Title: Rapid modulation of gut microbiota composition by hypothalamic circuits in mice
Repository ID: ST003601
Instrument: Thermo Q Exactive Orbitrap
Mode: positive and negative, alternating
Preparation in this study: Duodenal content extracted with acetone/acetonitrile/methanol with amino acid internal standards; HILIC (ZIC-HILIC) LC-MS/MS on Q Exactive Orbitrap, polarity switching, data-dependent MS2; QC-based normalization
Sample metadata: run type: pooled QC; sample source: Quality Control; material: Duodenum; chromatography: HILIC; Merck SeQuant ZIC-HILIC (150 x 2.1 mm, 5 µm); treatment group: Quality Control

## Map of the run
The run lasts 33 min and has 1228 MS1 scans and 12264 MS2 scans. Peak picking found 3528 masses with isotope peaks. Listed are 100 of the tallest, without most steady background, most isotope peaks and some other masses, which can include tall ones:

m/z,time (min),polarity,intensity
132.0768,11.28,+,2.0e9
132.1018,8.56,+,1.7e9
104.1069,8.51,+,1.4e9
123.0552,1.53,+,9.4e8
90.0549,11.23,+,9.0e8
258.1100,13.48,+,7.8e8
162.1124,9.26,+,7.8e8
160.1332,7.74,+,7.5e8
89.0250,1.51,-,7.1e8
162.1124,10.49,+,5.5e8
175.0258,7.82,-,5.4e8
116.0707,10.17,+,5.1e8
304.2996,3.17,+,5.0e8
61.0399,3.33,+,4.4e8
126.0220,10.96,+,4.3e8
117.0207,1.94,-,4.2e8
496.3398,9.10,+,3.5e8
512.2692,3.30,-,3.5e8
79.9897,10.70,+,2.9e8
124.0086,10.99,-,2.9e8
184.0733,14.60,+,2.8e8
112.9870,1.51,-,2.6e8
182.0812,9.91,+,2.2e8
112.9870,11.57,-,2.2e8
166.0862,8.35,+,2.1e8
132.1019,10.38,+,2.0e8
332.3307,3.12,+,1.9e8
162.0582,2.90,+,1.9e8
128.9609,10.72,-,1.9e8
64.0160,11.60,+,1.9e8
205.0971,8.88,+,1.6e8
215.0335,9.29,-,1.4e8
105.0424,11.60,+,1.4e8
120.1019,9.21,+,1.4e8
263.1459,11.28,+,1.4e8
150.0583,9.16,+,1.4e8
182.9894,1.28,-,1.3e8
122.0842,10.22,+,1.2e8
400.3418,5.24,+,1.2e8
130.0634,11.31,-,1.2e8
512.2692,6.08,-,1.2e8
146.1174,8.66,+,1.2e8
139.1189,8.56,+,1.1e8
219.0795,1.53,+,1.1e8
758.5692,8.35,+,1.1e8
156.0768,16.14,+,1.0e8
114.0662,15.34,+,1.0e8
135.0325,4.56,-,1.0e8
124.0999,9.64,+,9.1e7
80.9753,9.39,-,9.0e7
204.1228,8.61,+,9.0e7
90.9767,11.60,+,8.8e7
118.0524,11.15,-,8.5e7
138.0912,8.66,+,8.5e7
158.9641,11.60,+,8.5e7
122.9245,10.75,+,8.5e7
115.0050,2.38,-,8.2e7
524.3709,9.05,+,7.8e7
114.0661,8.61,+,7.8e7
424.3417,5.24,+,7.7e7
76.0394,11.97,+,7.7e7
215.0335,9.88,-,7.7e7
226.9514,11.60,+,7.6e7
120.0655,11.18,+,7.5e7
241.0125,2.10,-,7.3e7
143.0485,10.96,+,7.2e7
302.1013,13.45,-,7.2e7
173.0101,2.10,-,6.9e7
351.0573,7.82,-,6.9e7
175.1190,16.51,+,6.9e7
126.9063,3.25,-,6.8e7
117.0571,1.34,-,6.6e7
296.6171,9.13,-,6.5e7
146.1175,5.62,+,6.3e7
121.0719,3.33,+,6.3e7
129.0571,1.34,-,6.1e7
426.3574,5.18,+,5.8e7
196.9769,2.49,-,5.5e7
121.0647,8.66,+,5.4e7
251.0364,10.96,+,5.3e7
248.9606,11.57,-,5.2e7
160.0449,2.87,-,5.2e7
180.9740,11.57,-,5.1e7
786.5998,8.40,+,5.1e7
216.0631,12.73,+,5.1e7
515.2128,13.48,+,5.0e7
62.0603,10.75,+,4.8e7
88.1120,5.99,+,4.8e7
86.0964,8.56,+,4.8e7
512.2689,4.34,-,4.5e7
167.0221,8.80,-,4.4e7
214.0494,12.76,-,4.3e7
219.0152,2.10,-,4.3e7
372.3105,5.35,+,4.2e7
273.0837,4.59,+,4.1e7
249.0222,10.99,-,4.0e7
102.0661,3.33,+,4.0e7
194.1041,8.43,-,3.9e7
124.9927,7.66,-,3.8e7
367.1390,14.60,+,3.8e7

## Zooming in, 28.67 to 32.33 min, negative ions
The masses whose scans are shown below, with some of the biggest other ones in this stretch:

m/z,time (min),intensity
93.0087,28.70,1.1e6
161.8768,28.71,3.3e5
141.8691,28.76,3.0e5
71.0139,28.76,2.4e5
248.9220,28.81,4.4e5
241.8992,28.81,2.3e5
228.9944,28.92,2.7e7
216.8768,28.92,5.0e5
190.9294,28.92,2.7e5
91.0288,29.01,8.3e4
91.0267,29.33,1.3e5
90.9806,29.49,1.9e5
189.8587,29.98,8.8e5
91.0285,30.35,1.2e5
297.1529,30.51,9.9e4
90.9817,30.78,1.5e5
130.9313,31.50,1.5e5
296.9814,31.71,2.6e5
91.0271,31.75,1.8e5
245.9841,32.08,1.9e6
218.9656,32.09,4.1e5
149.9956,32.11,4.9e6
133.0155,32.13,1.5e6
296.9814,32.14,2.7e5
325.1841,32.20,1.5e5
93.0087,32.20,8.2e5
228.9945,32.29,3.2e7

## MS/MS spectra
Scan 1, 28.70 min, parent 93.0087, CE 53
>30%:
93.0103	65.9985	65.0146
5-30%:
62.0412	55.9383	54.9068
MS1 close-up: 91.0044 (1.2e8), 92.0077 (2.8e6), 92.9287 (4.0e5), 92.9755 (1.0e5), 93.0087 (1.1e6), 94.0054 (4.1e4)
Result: C4HN2O-; most likely C4H2N2O as [M-H]-. No structure assigned.
Peak assignments:
  65.0146 C3HN2- (loss of CO)
  65.9985 C3NO- (loss of HCN)
  93.0103 C4HN2O- (precursor)

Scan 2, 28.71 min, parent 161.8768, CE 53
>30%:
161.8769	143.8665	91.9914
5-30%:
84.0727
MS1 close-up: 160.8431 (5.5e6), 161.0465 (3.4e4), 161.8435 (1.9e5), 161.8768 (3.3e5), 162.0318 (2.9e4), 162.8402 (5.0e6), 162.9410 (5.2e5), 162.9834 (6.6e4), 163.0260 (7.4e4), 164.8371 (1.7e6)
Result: Reads as inorganic or metal-containing ion. This scan alone may not settle the call.

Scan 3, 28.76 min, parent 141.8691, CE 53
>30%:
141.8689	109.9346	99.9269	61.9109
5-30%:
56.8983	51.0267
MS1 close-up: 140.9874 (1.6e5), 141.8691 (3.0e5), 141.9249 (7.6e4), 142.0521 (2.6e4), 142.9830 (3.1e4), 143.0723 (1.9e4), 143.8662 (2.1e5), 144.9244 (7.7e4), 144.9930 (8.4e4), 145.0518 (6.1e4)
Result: Reads as inorganic or metal-containing ion.

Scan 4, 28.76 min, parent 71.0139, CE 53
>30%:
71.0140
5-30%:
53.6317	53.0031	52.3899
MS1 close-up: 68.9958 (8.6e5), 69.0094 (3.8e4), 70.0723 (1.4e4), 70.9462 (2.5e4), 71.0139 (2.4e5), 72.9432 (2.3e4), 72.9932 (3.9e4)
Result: Ion formula C3H3O2-; adduct and structure open. This scan alone may not settle the call.

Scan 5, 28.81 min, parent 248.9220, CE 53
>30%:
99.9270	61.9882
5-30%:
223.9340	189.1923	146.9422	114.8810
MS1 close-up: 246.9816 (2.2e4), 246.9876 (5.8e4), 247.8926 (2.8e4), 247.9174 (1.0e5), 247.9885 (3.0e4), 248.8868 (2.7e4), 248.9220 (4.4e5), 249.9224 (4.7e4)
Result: Reads as inorganic or metal-containing ion.

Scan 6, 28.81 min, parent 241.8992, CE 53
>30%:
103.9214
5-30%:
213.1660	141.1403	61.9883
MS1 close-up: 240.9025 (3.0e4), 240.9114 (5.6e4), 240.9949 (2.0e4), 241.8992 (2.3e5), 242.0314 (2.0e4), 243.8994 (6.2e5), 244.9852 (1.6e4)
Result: Reads as inorganic or metal-containing ion. This scan alone may not settle the call.

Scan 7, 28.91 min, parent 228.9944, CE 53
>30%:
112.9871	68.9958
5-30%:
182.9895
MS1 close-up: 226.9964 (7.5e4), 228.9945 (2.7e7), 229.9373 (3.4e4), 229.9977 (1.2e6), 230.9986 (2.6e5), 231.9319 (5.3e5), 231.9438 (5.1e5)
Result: Tentative composition C4H3F6O4-.
Peak assignments:
  68.9958 CF3- (loss of C3H3F3O4)
  182.9895 C3HF6O2- (loss of CH2O2)

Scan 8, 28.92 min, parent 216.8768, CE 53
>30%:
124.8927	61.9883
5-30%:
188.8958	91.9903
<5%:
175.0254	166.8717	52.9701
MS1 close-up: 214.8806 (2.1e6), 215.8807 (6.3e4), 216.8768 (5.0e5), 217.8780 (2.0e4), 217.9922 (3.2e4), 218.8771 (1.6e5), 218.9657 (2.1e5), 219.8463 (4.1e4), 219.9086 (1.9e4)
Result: Reads as inorganic or metal-containing ion.

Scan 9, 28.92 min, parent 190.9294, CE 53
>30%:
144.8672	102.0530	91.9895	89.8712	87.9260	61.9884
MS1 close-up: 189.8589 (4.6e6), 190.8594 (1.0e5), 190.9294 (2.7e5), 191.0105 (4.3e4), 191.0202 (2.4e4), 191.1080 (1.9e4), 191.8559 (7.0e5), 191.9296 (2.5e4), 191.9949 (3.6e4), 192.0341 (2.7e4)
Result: Reads as inorganic or metal-containing ion. This scan alone may not settle the call.

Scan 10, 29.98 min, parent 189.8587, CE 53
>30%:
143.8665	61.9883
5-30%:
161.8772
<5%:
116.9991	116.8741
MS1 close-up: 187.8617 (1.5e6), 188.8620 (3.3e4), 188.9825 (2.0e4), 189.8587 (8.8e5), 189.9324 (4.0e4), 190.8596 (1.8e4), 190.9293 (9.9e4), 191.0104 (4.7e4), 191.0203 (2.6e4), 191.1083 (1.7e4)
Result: Reads as inorganic or metal-containing ion. This scan alone may not settle the call.

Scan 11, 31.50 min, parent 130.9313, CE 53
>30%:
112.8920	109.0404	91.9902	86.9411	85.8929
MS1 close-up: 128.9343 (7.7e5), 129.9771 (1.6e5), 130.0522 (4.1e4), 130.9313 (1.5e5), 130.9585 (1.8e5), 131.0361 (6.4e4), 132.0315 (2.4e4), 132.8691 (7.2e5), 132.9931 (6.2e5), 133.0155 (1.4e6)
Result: Reads as inorganic or metal-containing ion. The spectrum may be mixed.

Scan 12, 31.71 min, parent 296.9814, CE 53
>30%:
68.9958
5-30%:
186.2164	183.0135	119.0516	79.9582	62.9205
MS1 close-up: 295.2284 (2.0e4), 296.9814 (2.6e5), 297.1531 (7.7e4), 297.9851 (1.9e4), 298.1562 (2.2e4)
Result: Ion formula C5H4F6NaO6-; adduct and structure open. This ion alone may not settle the call.

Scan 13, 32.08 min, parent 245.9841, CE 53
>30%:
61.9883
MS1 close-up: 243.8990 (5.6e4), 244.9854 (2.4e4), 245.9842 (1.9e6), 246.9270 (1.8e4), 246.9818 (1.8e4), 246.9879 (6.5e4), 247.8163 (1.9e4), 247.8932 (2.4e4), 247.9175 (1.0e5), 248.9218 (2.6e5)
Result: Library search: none. Formula candidates: C4H9NO7PS- 0.68.

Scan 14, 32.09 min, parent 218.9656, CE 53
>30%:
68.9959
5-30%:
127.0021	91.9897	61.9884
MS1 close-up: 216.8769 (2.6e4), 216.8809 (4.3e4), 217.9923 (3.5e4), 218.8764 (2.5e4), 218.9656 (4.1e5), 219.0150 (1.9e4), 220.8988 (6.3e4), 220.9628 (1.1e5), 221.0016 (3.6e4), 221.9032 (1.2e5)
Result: Tentative composition C3H2ClF6O2-. This scan alone may not settle the call.
Peak assignments:
  68.9959 CF3- (loss of C2H2ClF3O2)

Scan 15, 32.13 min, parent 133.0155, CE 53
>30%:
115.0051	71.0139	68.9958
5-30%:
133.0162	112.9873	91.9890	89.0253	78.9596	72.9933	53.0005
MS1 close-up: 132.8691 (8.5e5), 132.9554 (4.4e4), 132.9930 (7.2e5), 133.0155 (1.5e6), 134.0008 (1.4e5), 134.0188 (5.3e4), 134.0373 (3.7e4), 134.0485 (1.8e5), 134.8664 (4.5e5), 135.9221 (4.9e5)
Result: Tentative composition C5HN4O-. This scan alone may not settle the call. The spectrum may be mixed.

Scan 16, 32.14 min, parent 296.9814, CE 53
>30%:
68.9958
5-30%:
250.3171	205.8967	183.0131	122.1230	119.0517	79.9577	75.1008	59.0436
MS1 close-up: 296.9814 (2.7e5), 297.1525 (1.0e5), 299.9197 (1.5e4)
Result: Ion formula C5H4F6NaO6-; adduct and structure open. This ion alone may not settle the call. Some main peaks are unassigned, so the spectrum may be mixed.

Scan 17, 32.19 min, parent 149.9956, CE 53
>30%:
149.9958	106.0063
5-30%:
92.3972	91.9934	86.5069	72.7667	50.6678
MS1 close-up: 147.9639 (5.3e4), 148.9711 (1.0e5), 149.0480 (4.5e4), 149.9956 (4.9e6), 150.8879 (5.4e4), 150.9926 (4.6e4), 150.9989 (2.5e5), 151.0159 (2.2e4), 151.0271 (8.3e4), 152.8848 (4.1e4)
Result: Tentative composition C3H5NO4P-.

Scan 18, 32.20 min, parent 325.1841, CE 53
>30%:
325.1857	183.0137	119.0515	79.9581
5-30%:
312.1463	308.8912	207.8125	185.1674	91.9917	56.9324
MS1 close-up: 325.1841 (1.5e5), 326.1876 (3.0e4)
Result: Ion formula C18H29O3S-; adduct and structure open. This scan alone may not settle the call.

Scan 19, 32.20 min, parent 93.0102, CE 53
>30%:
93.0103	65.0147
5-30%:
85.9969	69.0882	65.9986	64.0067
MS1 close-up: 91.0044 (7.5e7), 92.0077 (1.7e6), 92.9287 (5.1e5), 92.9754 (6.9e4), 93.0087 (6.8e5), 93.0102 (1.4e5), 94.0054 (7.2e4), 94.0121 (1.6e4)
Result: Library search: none. Formula: undetermined. Neutral losses: CO to 65.0147. The spectrum may be mixed.

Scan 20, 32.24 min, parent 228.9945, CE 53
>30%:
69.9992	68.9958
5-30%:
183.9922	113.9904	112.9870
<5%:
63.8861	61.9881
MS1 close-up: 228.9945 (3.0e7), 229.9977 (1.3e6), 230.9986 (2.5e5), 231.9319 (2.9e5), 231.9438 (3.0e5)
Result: Ion formula C4H3F6O4-; adduct and structure open. This scan alone may not settle the call.
Peak assignments:
  68.9958 CF3- (loss of C3H3F3O4)

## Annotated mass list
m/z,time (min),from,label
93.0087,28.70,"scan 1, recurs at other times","probably C4H2N2O [M-H]- (perhaps background, or a peak's tail)"
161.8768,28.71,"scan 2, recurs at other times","probably an inorganic or metal-containing ion (perhaps background, or a peak's tail)"
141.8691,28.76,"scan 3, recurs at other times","probably an inorganic or metal-containing ion (perhaps background, or a peak's tail)"
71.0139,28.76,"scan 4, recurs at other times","probably C3H3O2- (perhaps background, or a peak's tail)"
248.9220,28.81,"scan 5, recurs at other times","probably an inorganic or metal-containing ion (perhaps background, or a peak's tail)"
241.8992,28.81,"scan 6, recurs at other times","probably an inorganic or metal-containing ion (perhaps background, or a peak's tail)"
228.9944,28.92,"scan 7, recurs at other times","tentatively C4H3F6O4- (perhaps background, or a peak's tail)"
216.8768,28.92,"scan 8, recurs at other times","probably an inorganic or metal-containing ion (perhaps background, or a peak's tail)"
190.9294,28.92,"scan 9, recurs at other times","probably an inorganic or metal-containing ion (perhaps background, or a peak's tail)"
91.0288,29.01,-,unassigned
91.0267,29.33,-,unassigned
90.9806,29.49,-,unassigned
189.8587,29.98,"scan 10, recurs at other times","probably an inorganic or metal-containing ion (perhaps background, or a peak's tail)"
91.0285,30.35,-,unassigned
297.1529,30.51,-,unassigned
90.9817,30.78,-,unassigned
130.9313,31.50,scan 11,probably an inorganic or metal-containing ion
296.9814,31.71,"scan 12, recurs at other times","probably C5H4F6NaO6- (perhaps background, or a peak's tail)"
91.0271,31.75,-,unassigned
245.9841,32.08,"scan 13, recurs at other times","unassigned (perhaps background, or a peak's tail)"
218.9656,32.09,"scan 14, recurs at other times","tentatively C3H2ClF6O2- (perhaps background, or a peak's tail)"
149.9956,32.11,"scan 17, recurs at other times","tentatively C3H5NO4P- (perhaps background, or a peak's tail)"
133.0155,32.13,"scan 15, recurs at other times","tentatively C5HN4O- (the spectrum may be mixed) (perhaps background, or a peak's tail)"
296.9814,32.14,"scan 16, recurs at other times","probably C5H4F6NaO6- (the spectrum may be mixed) (perhaps background, or a peak's tail)"
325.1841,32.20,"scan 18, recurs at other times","probably C18H29O3S- (perhaps background, or a peak's tail)"
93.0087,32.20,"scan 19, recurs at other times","unassigned (perhaps background, or a peak's tail)"
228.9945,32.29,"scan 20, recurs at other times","probably C4H3F6O4- (perhaps background, or a peak's tail)"